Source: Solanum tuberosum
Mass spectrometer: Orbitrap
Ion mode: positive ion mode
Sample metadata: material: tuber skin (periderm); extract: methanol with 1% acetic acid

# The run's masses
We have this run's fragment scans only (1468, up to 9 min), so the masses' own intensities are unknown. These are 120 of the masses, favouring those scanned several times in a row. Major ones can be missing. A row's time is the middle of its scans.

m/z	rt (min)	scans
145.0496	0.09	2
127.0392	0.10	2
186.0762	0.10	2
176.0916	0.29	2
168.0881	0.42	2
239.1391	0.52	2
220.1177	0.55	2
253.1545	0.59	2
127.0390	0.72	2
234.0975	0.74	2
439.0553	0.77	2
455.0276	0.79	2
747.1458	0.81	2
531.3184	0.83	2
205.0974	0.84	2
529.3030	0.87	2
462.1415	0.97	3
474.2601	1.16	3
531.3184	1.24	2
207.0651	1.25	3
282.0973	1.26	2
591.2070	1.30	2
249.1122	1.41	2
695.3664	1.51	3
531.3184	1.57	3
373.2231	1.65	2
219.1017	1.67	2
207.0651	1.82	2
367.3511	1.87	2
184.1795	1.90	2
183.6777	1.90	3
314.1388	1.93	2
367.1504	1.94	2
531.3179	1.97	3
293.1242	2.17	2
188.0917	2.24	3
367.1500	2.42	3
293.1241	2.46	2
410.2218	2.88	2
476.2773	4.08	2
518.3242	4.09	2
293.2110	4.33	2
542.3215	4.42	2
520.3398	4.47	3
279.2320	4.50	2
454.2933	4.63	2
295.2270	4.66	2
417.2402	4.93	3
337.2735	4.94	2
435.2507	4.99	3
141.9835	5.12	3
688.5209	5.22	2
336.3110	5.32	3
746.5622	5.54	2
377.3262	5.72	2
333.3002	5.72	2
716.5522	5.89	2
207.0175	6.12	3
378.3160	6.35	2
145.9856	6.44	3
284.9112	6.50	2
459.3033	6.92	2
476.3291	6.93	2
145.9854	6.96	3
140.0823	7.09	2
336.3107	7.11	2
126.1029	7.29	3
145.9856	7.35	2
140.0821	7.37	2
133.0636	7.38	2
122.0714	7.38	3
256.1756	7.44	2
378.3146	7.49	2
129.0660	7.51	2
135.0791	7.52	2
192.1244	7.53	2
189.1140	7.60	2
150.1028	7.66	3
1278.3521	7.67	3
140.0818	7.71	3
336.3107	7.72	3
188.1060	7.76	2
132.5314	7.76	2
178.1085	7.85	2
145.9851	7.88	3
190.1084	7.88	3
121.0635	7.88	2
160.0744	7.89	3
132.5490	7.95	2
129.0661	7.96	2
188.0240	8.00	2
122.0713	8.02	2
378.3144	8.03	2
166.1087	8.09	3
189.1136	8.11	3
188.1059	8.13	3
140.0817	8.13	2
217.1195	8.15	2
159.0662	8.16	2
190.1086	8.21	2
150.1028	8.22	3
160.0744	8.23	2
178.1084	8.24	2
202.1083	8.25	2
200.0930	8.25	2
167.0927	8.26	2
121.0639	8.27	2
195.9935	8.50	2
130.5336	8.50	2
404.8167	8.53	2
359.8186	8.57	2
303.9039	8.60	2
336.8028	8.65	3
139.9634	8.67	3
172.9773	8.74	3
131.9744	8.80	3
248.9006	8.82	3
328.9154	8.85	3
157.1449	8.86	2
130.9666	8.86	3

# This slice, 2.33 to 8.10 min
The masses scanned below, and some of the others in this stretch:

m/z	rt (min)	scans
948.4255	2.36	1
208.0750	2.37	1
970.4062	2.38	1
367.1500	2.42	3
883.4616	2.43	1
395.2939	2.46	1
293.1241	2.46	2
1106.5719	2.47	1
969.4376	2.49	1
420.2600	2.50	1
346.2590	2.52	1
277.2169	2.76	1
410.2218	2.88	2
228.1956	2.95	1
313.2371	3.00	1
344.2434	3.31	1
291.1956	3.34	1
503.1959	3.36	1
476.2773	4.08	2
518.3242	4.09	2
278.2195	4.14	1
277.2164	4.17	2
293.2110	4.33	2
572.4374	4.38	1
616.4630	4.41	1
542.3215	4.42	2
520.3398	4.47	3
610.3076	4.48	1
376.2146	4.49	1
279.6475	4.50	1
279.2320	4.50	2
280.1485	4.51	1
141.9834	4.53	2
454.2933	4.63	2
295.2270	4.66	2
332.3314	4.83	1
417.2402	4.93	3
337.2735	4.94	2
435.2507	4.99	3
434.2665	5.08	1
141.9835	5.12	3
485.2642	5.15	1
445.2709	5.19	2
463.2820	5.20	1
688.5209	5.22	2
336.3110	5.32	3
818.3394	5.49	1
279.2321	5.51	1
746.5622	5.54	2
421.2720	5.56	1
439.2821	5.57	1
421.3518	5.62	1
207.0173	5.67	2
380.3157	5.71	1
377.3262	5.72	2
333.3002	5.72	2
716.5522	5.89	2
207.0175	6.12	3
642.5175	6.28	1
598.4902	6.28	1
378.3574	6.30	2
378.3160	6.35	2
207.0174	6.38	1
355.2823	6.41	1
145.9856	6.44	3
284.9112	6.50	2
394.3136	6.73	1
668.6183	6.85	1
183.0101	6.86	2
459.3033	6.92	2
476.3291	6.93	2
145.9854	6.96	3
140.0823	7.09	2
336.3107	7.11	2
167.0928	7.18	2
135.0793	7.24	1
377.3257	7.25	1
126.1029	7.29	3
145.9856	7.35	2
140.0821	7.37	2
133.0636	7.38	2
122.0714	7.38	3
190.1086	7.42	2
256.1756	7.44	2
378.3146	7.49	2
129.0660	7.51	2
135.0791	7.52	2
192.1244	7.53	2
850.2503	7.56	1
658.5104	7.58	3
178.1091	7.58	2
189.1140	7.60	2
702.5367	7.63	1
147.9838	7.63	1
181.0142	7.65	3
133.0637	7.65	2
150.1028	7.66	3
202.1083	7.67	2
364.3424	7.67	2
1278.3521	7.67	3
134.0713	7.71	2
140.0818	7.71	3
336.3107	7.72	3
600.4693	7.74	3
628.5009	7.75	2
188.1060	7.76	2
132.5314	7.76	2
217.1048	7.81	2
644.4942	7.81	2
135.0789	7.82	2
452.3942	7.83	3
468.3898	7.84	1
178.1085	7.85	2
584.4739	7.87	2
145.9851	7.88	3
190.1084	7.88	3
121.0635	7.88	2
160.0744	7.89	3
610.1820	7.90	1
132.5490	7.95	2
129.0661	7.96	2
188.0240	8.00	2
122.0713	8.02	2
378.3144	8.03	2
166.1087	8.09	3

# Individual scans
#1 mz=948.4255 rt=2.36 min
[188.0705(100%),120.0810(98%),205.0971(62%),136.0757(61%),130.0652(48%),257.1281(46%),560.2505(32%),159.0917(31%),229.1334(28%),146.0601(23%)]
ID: C49H58N9O11+; most likely C49H57N9O11 as [M+H]+. No structure assigned. Confidence 0.89. Likely class: Carboxylic acids and derivatives.
Annotated peaks:
  120.0810 C8H10N+
  130.0652 C9H8N+
  136.0757 C8H10NO+
  146.0601 C9H8NO+
  159.0917 C10H11N2+
  188.0705 C11H10NO2+
  205.0971 C11H13N2O2+
  229.1334 C14H17N2O+
  257.1281 C15H17N2O2+

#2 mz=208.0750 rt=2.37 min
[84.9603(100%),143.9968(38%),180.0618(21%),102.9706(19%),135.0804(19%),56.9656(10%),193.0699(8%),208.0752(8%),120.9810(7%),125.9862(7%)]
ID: Likely calcium adduct ion: CaC8H17O2Na+. Confidence 0.62.

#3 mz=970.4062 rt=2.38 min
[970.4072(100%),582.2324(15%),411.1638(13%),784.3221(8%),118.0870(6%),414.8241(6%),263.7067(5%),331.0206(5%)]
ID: Appears at about the same time as scan 1, and the two masses fit one molecule, C49H57N9O11, as [M+H]+ there and [M+Na]+ here. So this ion is probably C49H57N9NaO11+.
Annotated peaks:
  118.0870 C5H12NO2+
  970.4072 C49H57N9NaO11+ precursor

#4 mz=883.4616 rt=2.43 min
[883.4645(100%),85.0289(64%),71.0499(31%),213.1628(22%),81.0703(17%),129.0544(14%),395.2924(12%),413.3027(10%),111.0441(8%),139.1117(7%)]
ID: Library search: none. Formula: undetermined. By mass alone: 85.0289 C4H5O2+, 81.0703 C6H9+, 71.0499 C4H7O+.

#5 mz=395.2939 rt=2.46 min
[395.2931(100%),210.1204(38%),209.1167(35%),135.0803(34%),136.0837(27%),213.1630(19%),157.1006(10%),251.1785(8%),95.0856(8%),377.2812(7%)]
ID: Tentative composition C27H39O2+. Another ion of the same compound would help confirm this.

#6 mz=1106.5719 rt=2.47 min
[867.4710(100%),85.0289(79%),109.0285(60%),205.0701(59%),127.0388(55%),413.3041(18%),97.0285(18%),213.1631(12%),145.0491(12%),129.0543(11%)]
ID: C53H88NO23+; most likely C53H84O23 as [M+NH4]+. No structure assigned. Confidence 0.96. Likely class: Steroids and steroid derivatives.
Annotated peaks:
  85.0289 C4H5O2+
  97.0285 C5H5O2+
  109.0285 C6H5O2+
  127.0388 C6H7O3+
  129.0543 C6H9O3+
  145.0491 C6H9O4+
  205.0701 C8H13O6+
  213.1631 C16H21+
  413.3041 C27H41O3+
  867.4710 C45H71O16+

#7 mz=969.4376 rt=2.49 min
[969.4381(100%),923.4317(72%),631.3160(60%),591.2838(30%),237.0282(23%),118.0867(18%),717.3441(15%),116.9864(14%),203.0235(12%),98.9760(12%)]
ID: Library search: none. Formula: undetermined. Losses from the precursor: CH2O2 to 923.4317. By mass alone: 118.0867 C5H12NO2+.

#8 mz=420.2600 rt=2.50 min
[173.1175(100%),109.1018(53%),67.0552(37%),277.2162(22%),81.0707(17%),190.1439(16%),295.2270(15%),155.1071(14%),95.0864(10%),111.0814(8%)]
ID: Tentative composition C20H38NO8+. Confidence 0.54.
Annotated peaks:
  67.0552 C5H7+
  81.0707 C6H9+
  95.0864 C7H11+
  109.1018 C8H13+
  111.0814 C7H11O+
  155.1071 C9H15O2+
  173.1175 C9H17O3+
  190.1439 C9H20NO3+
  277.2162 C18H29O2+
  295.2270 C18H31O3+

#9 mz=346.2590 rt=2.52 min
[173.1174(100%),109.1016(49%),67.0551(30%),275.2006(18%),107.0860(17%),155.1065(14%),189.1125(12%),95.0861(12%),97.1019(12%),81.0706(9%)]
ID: C18H36NO5+; most likely C18H32O5 as [M+NH4]+. No structure assigned. Confidence 0.86. Likely class: Fatty Acyls.
Annotated peaks:
  67.0551 C5H7+
  81.0706 C6H9+
  95.0861 C7H11+
  97.1019 C7H13+
  107.0860 C8H11+
  109.1016 C8H13+
  155.1065 C9H15O2+
  173.1174 C9H17O3+
  189.1125 C9H17O4+
  275.2006 C18H27O2+

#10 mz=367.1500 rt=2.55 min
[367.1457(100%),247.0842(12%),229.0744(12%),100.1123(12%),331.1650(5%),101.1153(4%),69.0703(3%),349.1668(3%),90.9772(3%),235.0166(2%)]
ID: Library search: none. Tentative formulas, best first: C17H23N2O7+ 0.18. By mass alone: 100.1123 C6H14N+, 69.0703 C5H9+.

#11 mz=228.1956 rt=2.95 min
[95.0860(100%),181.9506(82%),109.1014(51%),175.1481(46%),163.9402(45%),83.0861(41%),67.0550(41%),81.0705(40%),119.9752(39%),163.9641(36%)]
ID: Composition C13H26NO2+; not identified further. Confidence 0.99. Likely class: Carboxylic acids and derivatives.
Annotated peaks:
  67.0550 C5H7+
  81.0705 C6H9+
  83.0861 C6H11+
  95.0860 C7H11+
  109.1014 C8H13+
  175.1481 C13H19+ (2 H2O + NH3 lost)

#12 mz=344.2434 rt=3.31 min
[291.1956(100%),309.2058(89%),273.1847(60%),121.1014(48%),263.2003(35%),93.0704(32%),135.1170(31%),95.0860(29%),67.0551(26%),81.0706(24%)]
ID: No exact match. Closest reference: alprostadil, CCCCCC(O)C=CC1C(O)CC(=O)C1CCCCCCC(=O)O ([M+NH4]+ 372.2744), shifted by -28.0313 (-C2H4). Formula C18H30O5, [M+NH4]+. The scaffold is a hypothesis.
Annotated peaks:
  67.0551 C5H7+
  81.0706 C6H9+
  93.0704 C7H9+
  95.0860 C7H11+
  121.1014 C9H13+
  135.1170 C10H15+
  263.2003 C17H27O2+
  273.1847 C18H25O2+
  291.1956 C18H27O3+ (2 H2O + NH3 lost)
  309.2058 C18H29O4+ (H2O + NH3 lost)

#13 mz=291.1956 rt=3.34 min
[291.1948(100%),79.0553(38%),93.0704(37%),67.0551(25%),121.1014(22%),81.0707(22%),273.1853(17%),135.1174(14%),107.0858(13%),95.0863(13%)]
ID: Appears at about the same time as scan 12, and the two masses fit one molecule, C18H30O5, as [M+NH4]+ there and [M+H-2H2O]+ here. So this ion is probably C18H27O3+.
Annotated peaks:
  67.0551 C5H7+
  79.0553 C6H7+
  81.0707 C6H9+
  93.0704 C7H9+
  95.0863 C7H11+
  107.0858 C8H11+
  121.1014 C9H13+
  135.1174 C10H15+
  273.1853 C18H25O2+ (H2O lost)
  291.1948 C18H27O3+ precursor

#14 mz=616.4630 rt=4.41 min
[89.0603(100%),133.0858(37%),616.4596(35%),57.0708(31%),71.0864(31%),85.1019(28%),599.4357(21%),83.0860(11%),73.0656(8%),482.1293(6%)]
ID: C30H66NO11+; most likely C30H62O11 as [M+NH4]+. No structure assigned. Confidence 0.96. Likely class: Organooxygen compounds.
Ranked candidates for C30H62O11 [M+NH4]+:
  CCCCCCCCCCOCCOCCOCCOCCOCCOCCOCCOCCOCCOCCO 0.46
  something else 0.54
Annotated peaks:
  57.0708 C4H9+
  71.0864 C5H11+
  73.0656 C4H9O+
  83.0860 C6H11+
  85.1019 C6H13+
  89.0603 C4H9O2+
  133.0858 C6H13O3+
  599.4357 C30H63O11+ (NH3 lost)
  616.4596 C30H66NO11+ precursor

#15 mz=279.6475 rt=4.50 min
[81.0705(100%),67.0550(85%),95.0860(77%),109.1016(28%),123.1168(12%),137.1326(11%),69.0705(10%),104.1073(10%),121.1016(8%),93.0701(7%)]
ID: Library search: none. Formula: undetermined. By mass alone: 69.0705 C5H9+, 67.0550 C5H7+.

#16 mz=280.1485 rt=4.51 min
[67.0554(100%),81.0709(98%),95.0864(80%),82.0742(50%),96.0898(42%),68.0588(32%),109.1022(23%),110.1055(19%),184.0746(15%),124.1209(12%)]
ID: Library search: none. Formula: undetermined. By mass alone: 109.1022 C8H13+, 95.0864 C7H11+, 81.0709 C6H9+.

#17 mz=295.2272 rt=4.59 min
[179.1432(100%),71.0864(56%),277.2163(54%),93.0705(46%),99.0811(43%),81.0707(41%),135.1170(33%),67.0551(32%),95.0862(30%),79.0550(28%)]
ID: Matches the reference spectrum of FA 18:3;O: C18H30O3, ion [M+H]+. The places of the oxygens and of any double bond are not determined. (fatty acid).
Annotated peaks:
  67.0551 C5H7+
  71.0864 C5H11+
  79.0550 C6H7+
  81.0707 C6H9+
  93.0705 C7H9+
  95.0862 C7H11+
  99.0811 C6H11O+
  135.1170 C10H15+
  179.1432 C12H19O+
  277.2163 C18H29O2+ (H2O lost)

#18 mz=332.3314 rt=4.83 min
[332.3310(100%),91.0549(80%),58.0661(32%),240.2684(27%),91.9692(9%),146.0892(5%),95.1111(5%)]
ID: Composition C23H42N+; not identified further. Confidence 1.00. Likely class: Benzene and substituted derivatives.
Annotated peaks:
  58.0661 C3H8N+
  91.0549 C7H7+
  240.2684 C16H34N+ (C7H8 lost)
  332.3310 C23H42N+ precursor

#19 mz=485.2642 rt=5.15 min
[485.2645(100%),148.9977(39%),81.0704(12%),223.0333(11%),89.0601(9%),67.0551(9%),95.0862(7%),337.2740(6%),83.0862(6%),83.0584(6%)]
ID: [M+Na]+ of C23H43O7P; a weak lead is CCCCCC=CCC=CCCCCCCCC(=O)OCC(O)COP(=O)(O)OCC or something close to it. Confidence 0.64.
Annotated peaks:
  67.0551 C5H7+
  81.0704 C6H9+
  83.0862 C6H11+
  89.0601 C4H9O2+
  95.0862 C7H11+
  148.9977 C2H7NaO4P+
  337.2740 C21H37O3+
  485.2645 C23H43NaO7P+ precursor

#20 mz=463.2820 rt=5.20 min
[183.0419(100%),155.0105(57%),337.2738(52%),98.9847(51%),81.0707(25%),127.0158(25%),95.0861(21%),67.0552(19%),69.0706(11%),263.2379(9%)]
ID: Comes out with scan 19, and the two masses fit one molecule, C23H43O7P, as [M+Na]+ there and [M+H]+ here. [M+H]+ of C23H43O7P; a weak lead is CCCCCC=CCC=CCCCCCCCC(=O)OCC(O)COP(=O)(O)OCC or something close to it. Confidence 0.61. Likely class: Glycerophospholipids.
Annotated peaks:
  67.0552 C5H7+
  69.0706 C5H9+
  81.0707 C6H9+
  95.0861 C7H11+
  98.9847 H4O4P+
  127.0158 C2H8O4P+
  155.0105 C3H8O5P+
  183.0419 C5H12O5P+
  263.2379 C18H31O+
  337.2738 C21H37O3+

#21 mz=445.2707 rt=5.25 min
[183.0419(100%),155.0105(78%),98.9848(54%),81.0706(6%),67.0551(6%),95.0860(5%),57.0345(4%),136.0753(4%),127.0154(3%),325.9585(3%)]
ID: Tentative composition C23H42O6P+. Another ion of the same compound would help confirm this. Confidence 0.86.
Annotated peaks:
  67.0551 C5H7+
  81.0706 C6H9+
  95.0860 C7H11+
  98.9848 H4O4P+
  155.0105 C3H8O5P+
  183.0419 C5H12O5P+

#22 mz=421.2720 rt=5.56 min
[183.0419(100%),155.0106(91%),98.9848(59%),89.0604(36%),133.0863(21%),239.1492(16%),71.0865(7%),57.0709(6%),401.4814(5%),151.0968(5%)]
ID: Composition C21H42O6P+; not identified further. Another ion of the same compound would help confirm this. Confidence 0.94.
Annotated peaks:
  57.0709 C4H9+
  71.0865 C5H11+
  98.9848 H4O4P+
  155.0106 C3H8O5P+
  183.0419 C5H12O5P+

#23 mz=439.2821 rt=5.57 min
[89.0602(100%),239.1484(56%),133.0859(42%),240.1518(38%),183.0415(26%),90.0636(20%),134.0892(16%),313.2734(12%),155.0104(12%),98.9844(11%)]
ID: [M+H]+ of C21H43O7P; a weak lead is CCCCCCCCCCCCCCCC(=O)OCC(O)COP(=O)(O)OCC or something close to it. Confidence 0.51. Likely class: Glycerophospholipids.
Ranked candidates for C21H43O7P [M+H]+:
  CCCCCCCCCCCCCCCC(=O)OCC(O)COP(=O)(O)OCC 0.40
  CCCCCCCCCCCCCCCC(=O)OCC(O)COP(=O)(OC)OC 0.08
  [2,3-dihydroxypropoxy(hydroxy)phosphoryl] octadecanoate, CCCCCCCCCCCCCCCCCC(=O)OP(=O)(O)OCC(O)CO 0.03
  something else 0.49
Annotated peaks:
  89.0602 C4H9O2+
  98.9844 H4O4P+
  133.0859 C6H13O3+
  155.0104 C3H8O5P+
  183.0415 C5H12O5P+
  240.1518 C17H20O+•
  313.2734 C19H37O3+

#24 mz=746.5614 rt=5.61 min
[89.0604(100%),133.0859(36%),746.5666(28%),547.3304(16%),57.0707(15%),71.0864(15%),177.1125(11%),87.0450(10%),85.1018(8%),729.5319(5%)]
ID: C37H80NO13+; most likely C37H76O13 as [M+NH4]+. No structure assigned. Confidence 0.94. Likely class: Organooxygen compounds.
Annotated peaks:
  57.0707 C4H9+
  71.0864 C5H11+
  85.1018 C6H13+
  87.0450 C4H7O2+
  89.0604 C4H9O2+
  133.0859 C6H13O3+
  177.1125 C8H17O4+
  746.5666 C37H80NO13+ precursor

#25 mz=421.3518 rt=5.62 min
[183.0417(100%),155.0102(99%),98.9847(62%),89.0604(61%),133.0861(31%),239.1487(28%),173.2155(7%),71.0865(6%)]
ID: Composition C23H49O6+; not identified further. This scan alone may not settle the call. Much of the strong signal is not assigned to this ion.

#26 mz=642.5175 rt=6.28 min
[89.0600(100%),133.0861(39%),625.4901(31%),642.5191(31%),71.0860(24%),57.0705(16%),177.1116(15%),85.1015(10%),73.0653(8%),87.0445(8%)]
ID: C33H72NO10+; most likely C33H68O10 as [M+NH4]+. No structure assigned. Confidence 0.94. Likely class: Organooxygen compounds.
Annotated peaks:
  57.0705 C4H9+
  71.0860 C5H11+
  73.0653 C4H9O+
  85.1015 C6H13+
  87.0445 C4H7O2+
  89.0600 C4H9O2+
  133.0861 C6H13O3+
  177.1116 C8H17O4+
  625.4901 C33H69O10+ (NH3 lost)
  642.5191 C33H72NO10+ precursor

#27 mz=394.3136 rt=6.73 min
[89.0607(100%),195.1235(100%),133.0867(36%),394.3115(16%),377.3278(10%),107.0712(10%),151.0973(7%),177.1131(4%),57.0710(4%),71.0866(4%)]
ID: C20H44NO6+; most likely C20H40O6 as [M+NH4]+. No structure assigned. Confidence 0.91. Likely class: Carboxylic acids and derivatives.
Ranked candidates for C20H40O6 [M+NH4]+:
  CCCCCCCCCCCOCCOCCOCCOCCOC=O (in silico) 0.11
  CCCCCCCCC=COCCOCCOCCOCCOCCO (in silico) 0.03
  something else 0.86
Annotated peaks:
  89.0607 C4H9O2+
  107.0712 C4H11O3+
  133.0867 C6H13O3+
  151.0973 C6H15O4+
  177.1131 C8H17O4+
  195.1235 C8H19O5+

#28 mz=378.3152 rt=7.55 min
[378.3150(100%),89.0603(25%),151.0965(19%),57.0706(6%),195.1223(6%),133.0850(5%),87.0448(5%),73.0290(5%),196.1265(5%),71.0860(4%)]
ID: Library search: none. Formula: undetermined. By mass alone: 89.0603 C4H9O2+, 87.0448 C4H7O2+, 73.0290 C3H5O2+, 71.0860 C5H11+, 57.0706 C4H9+. Often a marker: 89.0603 (polyethylene glycol unit); isomers are possible.

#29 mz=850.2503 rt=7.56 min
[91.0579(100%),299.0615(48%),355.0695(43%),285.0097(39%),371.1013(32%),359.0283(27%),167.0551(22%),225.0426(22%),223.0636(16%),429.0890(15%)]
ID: Likely siloxane background ion. Confidence 0.95.

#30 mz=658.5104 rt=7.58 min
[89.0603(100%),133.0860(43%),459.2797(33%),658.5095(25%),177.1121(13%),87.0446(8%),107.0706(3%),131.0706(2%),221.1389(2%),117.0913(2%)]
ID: C33H72NO11+; most likely C33H68O11 as [M+NH4]+. No structure assigned. Confidence 0.77. Likely class: Organooxygen compounds.
Ranked candidates for C33H68O11 [M+NH4]+:
  C13-Alcohol-10-ethoxylate, CCCCCCCCCCCCCOCCOCCOCCOCCOCCOCCOCCOCCOCCOCCO 0.23
  CCCCCCCCCCCC(C)OCCOCCOCCOCCOCCOCCOCCOCCOCCOCCO 0.20
  CC(C)CCCCCCCCCCOCCOCCOCCOCCOCCOCCOCCOCCOCCOCCO 0.05
  something else 0.52
Annotated peaks:
  87.0446 C4H7O2+
  89.0603 C4H9O2+
  133.0860 C6H13O3+
  177.1121 C8H17O4+
  459.2797 C20H43O11+
  658.5095 C33H72NO11+ precursor

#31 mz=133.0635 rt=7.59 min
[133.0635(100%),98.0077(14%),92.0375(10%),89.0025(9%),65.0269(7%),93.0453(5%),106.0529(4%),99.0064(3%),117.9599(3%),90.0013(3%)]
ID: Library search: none. Formula: undetermined. Losses from the precursor: HCN to 106.0529. By mass alone: 93.0453 C5H5N2+.

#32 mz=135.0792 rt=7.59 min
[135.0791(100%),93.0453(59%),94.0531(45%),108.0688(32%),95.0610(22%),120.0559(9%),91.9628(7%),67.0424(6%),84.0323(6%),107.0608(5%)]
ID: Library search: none. Formula: undetermined. Losses from the precursor: HCN to 108.0688. By mass alone: 107.0608 C6H7N2+, 95.0610 C5H7N2+, 93.0453 C5H5N2+.

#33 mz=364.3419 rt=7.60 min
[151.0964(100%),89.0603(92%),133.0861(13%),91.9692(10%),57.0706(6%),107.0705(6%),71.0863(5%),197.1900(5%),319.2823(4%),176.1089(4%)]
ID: [M+NH4]+ of C20H42O4; a weak lead is 2-[2-(2-tetradecoxyethoxy)ethoxy]ethanol, CCCCCCCCCCCCCCOCCOCCOCCO or something close to it. Confidence 0.58. Likely class: Organooxygen compounds.
Annotated peaks:
  57.0706 C4H9+
  71.0863 C5H11+
  107.0705 C4H11O3+
  151.0964 C6H15O4+
  197.1900 C13H25O+

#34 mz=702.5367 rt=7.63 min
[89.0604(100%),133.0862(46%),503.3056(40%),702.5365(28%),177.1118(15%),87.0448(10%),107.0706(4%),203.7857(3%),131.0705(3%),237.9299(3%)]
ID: C35H76NO12+; most likely C35H72O12 as [M+NH4]+. No structure assigned. Confidence 0.87. Likely class: Organooxygen compounds.
Ranked candidates for C35H72O12 [M+NH4]+:
  CCCCCCCCCCCCCOCCOCCOCCOCCOCCOCCOCCOCCOCCOCCOCCO 0.46
  CC(C)CCCCCCCCCCOCCOCCOCCOCCOCCOCCOCCOCCOCCOCCOCCO 0.04
  something else 0.50
Annotated peaks:
  87.0448 C4H7O2+
  89.0604 C4H9O2+
  133.0862 C6H13O3+
  177.1118 C8H17O4+
  503.3056 C22H47O12+
  702.5365 C35H76NO12+ precursor

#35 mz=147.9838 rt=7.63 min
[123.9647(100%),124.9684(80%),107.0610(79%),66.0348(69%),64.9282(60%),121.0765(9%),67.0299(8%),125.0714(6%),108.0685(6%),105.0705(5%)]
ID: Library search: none. Formula: undetermined.

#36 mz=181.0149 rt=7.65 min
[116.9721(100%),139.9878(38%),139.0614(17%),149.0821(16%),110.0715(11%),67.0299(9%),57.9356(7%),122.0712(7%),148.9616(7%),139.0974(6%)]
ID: Likely nickel adduct ion: NiC6H9N3+. Confidence 0.63.

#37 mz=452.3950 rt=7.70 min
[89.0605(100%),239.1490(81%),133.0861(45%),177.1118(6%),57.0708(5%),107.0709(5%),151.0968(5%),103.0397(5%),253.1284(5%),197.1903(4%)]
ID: [M+NH4]+ of C24H50O6; probably CCCCCCCCCCCCCCOCCOCCOCCOCCOCCO or a near isomer. Confidence 0.75. Likely class: Organooxygen compounds.
Annotated peaks:
  57.0708 C4H9+
  103.0397 C4H7O3+
  107.0709 C4H11O3+
  151.0968 C6H15O4+
  197.1903 C13H25O+
  239.1490 C10H23O6+

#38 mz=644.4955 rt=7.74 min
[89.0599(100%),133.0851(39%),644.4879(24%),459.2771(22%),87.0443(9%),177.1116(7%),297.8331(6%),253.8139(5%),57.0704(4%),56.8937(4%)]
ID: C32H70NO11+; most likely C32H66O11 as [M+NH4]+. No structure assigned. Confidence 0.89. Likely class: Organooxygen compounds.
Ranked candidates for C32H66O11 [M+NH4]+:
  CCCCCCCCCCCCOCCOCCOCCOCCOCCOCCOCCOCCOCCOCCO 0.37
  CC(C)CC(C)CC(CC(C)C)OCCOCCOCCOCCOCCOCCOCCOCCOCCOCCO 0.06
  CCCCCCCCCCC(C)OCCOCCOCCOCCOCCOCCOCCOCCOCCOCCO (in silico) 0.04
  something else 0.53
Annotated peaks:
  57.0704 C4H9+
  87.0443 C4H7O2+
  89.0599 C4H9O2+
  177.1116 C8H17O4+

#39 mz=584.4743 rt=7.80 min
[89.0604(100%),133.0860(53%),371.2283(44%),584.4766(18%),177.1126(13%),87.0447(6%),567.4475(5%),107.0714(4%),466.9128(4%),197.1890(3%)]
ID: [M+NH4]+ of C30H62O9; a weak lead is CCCCCCCCCCCCCCOCCOCCOCCOCCOCCOCCOCCOCCO or something close to it. Confidence 0.62. Likely class: Organooxygen compounds.
Annotated peaks:
  87.0447 C4H7O2+
  89.0604 C4H9O2+
  107.0714 C4H11O3+
  133.0860 C6H13O3+
  177.1126 C8H17O4+
  371.2283 C16H35O9+
  567.4475 C30H63O9+ (NH3 lost)
  584.4766 C30H66NO9+ precursor

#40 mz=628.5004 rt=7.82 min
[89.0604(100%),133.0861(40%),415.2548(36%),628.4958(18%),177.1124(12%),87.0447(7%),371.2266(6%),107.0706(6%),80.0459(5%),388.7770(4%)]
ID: [M+NH4]+ of C32H66O10; a weak lead is CCCCCCCCCCCCCCOCCOCCOCCOCCOCCOCCOCCOCCOCCO or something close to it. Confidence 0.64. Likely class: Organooxygen compounds.
Annotated peaks:
  87.0447 C4H7O2+
  89.0604 C4H9O2+
  107.0706 C4H11O3+
  133.0861 C6H13O3+
  177.1124 C8H17O4+
  371.2266 C16H35O9+
  415.2548 C18H39O10+
  628.4958 C32H70NO10+ precursor

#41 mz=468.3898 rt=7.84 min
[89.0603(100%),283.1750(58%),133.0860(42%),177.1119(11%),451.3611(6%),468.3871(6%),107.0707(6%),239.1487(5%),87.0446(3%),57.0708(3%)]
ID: C24H54NO7+; most likely C24H50O7 as [M+NH4]+. No structure assigned. Confidence 0.84. Likely class: Organooxygen compounds.
Ranked candidates for C24H50O7 [M+NH4]+:
  Hexaethylene glycol monododecyl ether, CCCCCCCCCCCCOCCOCCOCCOCCOCCOCCO 0.38
  CCCCCCCCCCC(C)OCCOCCOCCOCCOCCOCCO (in silico) 0.05
  something else 0.57
Annotated peaks:
  107.0707 C4H11O3+
  239.1487 C10H23O6+
  283.1750 C12H27O7+
  468.3871 C24H54NO7+ precursor

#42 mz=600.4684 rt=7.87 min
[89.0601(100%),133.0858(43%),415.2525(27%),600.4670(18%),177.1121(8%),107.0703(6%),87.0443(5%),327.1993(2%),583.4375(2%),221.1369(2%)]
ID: [M+NH4]+ of C30H62O10; probably Polidocanol, CCCCCCCCCCCCOCCOCCOCCOCCOCCOCCOCCOCCOCCO or a near isomer. Confidence 0.85. Likely class: Organooxygen compounds.
Annotated peaks:
  87.0443 C4H7O2+
  89.0601 C4H9O2+
  107.0703 C4H11O3+
  133.0858 C6H13O3+
  177.1121 C8H17O4+
  415.2525 C18H39O10+
  600.4670 C30H66NO10+ precursor

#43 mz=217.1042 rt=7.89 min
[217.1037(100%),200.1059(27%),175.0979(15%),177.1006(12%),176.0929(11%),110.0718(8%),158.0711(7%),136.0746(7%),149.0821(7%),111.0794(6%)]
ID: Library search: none. Formula: undetermined.

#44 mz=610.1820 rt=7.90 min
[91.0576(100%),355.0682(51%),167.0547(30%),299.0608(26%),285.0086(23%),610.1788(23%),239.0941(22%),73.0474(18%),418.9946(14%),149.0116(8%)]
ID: Likely siloxane background ion. Confidence 0.95.

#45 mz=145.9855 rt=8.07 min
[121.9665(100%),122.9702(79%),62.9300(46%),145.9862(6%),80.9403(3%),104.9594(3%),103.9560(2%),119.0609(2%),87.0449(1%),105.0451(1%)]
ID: Likely inorganic or metal-containing ion. Confidence 0.80.

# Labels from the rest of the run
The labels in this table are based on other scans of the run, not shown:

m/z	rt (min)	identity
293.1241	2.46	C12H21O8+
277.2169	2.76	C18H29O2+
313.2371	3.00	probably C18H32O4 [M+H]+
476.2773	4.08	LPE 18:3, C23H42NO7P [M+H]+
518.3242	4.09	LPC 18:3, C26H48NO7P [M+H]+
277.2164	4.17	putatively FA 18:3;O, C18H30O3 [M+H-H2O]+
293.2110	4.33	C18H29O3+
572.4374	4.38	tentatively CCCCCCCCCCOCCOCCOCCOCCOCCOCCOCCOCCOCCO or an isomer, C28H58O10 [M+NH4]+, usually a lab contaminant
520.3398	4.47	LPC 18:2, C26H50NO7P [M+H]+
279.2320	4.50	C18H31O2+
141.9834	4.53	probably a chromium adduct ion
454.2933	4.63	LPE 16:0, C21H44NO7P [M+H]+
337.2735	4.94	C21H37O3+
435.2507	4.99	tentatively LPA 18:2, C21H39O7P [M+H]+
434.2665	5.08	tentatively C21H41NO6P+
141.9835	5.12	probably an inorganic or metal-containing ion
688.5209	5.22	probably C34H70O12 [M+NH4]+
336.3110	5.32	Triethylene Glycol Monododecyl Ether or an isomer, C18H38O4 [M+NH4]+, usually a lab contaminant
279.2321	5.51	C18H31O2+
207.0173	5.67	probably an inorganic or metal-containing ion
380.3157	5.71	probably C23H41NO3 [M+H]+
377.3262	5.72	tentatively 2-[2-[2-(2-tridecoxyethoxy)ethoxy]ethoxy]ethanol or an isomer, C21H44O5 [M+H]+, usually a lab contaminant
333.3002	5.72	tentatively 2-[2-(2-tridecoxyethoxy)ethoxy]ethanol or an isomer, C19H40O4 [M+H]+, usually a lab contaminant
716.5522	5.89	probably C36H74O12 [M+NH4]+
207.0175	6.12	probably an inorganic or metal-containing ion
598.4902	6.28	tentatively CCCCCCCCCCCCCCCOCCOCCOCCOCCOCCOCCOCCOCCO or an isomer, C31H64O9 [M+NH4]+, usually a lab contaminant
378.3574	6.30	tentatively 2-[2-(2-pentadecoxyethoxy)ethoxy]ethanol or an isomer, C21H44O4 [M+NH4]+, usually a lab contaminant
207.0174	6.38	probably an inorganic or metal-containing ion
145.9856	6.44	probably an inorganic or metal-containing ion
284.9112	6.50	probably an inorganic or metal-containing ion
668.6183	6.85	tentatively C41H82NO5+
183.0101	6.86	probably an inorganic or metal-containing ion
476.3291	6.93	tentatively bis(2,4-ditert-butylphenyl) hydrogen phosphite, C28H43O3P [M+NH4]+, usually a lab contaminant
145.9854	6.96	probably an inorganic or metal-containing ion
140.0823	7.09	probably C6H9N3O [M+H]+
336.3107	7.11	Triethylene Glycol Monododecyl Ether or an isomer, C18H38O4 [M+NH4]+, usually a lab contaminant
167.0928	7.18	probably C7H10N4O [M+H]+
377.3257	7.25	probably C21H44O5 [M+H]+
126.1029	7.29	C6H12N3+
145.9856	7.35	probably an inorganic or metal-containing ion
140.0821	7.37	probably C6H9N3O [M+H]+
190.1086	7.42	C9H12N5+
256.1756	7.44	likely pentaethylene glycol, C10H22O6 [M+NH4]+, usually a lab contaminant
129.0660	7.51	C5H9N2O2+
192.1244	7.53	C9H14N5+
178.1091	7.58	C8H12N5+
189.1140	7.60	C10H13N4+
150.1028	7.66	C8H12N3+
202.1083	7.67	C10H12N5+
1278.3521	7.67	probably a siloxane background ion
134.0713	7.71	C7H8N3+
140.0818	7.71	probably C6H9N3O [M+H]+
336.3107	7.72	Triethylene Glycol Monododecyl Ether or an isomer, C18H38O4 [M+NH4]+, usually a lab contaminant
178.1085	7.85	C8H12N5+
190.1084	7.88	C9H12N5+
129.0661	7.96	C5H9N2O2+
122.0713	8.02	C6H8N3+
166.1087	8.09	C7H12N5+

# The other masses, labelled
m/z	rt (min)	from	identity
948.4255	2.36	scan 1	probably C49H57N9O11 [M+H]+
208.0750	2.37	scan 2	probably a calcium adduct ion
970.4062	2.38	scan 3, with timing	probably [M+Na]+ of the molecule that gives 948.4255 (C49H57N9O11)
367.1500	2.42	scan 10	unknown
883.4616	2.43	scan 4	unknown
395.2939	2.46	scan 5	tentatively C27H39O2+
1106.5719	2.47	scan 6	probably C53H84O23 [M+NH4]+
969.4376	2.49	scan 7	unknown
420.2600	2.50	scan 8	tentatively C20H38NO8+
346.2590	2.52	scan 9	probably C18H32O5 [M+NH4]+
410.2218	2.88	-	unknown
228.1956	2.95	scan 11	C13H26NO2+
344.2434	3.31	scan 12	probably C18H30O5 [M+NH4]+
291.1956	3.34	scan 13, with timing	probably [M+H-2H2O]+ of the molecule that gives 344.2434 (C18H30O5)
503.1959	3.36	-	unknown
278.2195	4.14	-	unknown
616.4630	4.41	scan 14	probably C30H62O11 [M+NH4]+
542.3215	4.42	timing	probably [M+Na]+ of the molecule that gives 520.3398 (LPC 18:2)
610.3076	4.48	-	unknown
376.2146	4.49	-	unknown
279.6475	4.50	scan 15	unknown
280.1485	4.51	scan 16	unknown
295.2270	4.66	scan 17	putatively FA 18:3;O, C18H30O3 [M+H]+
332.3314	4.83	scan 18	C23H42N+
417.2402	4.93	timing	probably [M+H-H2O]+ of the molecule that gives 435.2507 (tentatively LPA 18:2)
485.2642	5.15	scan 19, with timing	probably [M+Na]+ of the molecule that gives 463.2820 (tentatively CCCCCC=CCC=CCCCCCCCC(=O)OCC(O)COP(=O)(O)OCC or an isomer)
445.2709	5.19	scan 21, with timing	probably [M+H-H2O]+ of the molecule that gives 463.2820 (tentatively CCCCCC=CCC=CCCCCCCCC(=O)OCC(O)COP(=O)(O)OCC or an isomer)
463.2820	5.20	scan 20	tentatively CCCCCC=CCC=CCCCCCCCC(=O)OCC(O)COP(=O)(O)OCC or an isomer, C23H43O7P [M+H]+
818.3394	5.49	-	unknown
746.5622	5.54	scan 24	probably C37H76O13 [M+NH4]+
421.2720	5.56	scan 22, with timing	probably [M+H-H2O]+ of the molecule that gives 439.2821 (tentatively CCCCCCCCCCCCCCCC(=O)OCC(O)COP(=O)(O)OCC or an isomer)
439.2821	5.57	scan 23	tentatively CCCCCCCCCCCCCCCC(=O)OCC(O)COP(=O)(O)OCC or an isomer, C21H43O7P [M+H]+
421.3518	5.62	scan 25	probably C23H49O6+ (the spectrum may be mixed)
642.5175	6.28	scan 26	probably C33H68O10 [M+NH4]+
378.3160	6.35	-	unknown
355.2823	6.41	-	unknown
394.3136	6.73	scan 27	probably C20H40O6 [M+NH4]+
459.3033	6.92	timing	probably [M+H]+ of the molecule that gives 476.3291 (C28H43O3P), usually a lab contaminant
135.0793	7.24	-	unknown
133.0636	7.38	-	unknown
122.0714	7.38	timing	probably [M+H-H2O]+ of the molecule that gives 140.0821 (C6H9N3O)
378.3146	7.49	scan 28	unknown
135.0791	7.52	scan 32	unknown
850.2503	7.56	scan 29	probably a siloxane background ion
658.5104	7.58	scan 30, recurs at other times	probably C33H68O11 [M+NH4]+ (perhaps background, or a peak's tail)
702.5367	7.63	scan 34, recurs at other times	probably C35H72O12 [M+NH4]+ (perhaps background, or a peak's tail)
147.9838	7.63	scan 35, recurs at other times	unknown (perhaps background, or a peak's tail)
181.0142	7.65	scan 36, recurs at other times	probably a nickel adduct ion (perhaps background, or a peak's tail)
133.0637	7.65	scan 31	unknown
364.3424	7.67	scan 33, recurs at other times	tentatively 2-[2-(2-tetradecoxyethoxy)ethoxy]ethanol or an isomer, C20H42O4 [M+NH4]+, usually a lab contaminant (perhaps background, or a peak's tail)
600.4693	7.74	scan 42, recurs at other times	likely Polidocanol or an isomer, C30H62O10 [M+NH4]+, usually a lab contaminant (perhaps background, or a peak's tail)
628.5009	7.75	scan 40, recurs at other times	tentatively CCCCCCCCCCCCCCOCCOCCOCCOCCOCCOCCOCCOCCOCCO or an isomer, C32H66O10 [M+NH4]+, usually a lab contaminant (perhaps background, or a peak's tail)
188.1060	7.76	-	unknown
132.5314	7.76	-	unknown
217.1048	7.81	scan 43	unknown
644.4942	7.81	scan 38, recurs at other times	probably C32H66O11 [M+NH4]+ (perhaps background, or a peak's tail)
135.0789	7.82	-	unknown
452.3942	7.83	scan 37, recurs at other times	likely CCCCCCCCCCCCCCOCCOCCOCCOCCOCCO or an isomer, C24H50O6 [M+NH4]+, usually a lab contaminant (perhaps background, or a peak's tail)
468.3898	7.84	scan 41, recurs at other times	probably C24H50O7 [M+NH4]+ (perhaps background, or a peak's tail)
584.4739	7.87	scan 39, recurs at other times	tentatively CCCCCCCCCCCCCCOCCOCCOCCOCCOCCOCCOCCOCCO or an isomer, C30H62O9 [M+NH4]+, usually a lab contaminant (perhaps background, or a peak's tail)
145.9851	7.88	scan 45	probably an inorganic or metal-containing ion
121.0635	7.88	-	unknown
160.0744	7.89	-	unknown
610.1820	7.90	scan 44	probably a siloxane background ion
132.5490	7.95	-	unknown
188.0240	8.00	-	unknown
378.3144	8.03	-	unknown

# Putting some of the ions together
- At 2.36 min, 2 masses probably come from one molecule, C49H57N9O11: 948.4255 [M+H]+ and 970.4062 [M+Na]+.
- At 3.31 min, 2 masses probably come from one molecule, C18H30O5: 344.2434 [M+NH4]+ and 291.1956 [M+H-2H2O]+.
- At 4.47 min, 2 masses probably come from one molecule, LPC 18:2 (C26H50NO7P): 520.3398 [M+H]+ and 542.3215 [M+Na]+.
- At 4.99 min, 2 masses probably come from one molecule, tentatively LPA 18:2 (C21H39O7P): 435.2507 [M+H]+ and 417.2402 [M+H-H2O]+.
- At 5.20 min, 3 masses probably come from one molecule, tentatively CCCCCC=CCC=CCCCCCCCC(=O)OCC(O)COP(=O)(O)OCC or an isomer (C23H43O7P): 463.2820 [M+H]+, 485.2642 [M+Na]+ and 445.2709 [M+H-H2O]+.
- At 5.57 min, 2 masses probably come from one molecule, tentatively CCCCCCCCCCCCCCCC(=O)OCC(O)COP(=O)(O)OCC or an isomer (C21H43O7P): 439.2821 [M+H]+ and 421.2720 [M+H-H2O]+.
- At 6.93 min, 2 masses probably come from one molecule, tentatively bis(2,4-ditert-butylphenyl) hydrogen phosphite (C28H43O3P), usually a lab contaminant: 476.3291 [M+NH4]+ and 459.3033 [M+H]+.
- At 7.37 min, 2 masses probably come from one molecule, C6H9N3O: 140.0821 [M+H]+ and 122.0714 [M+H-H2O]+.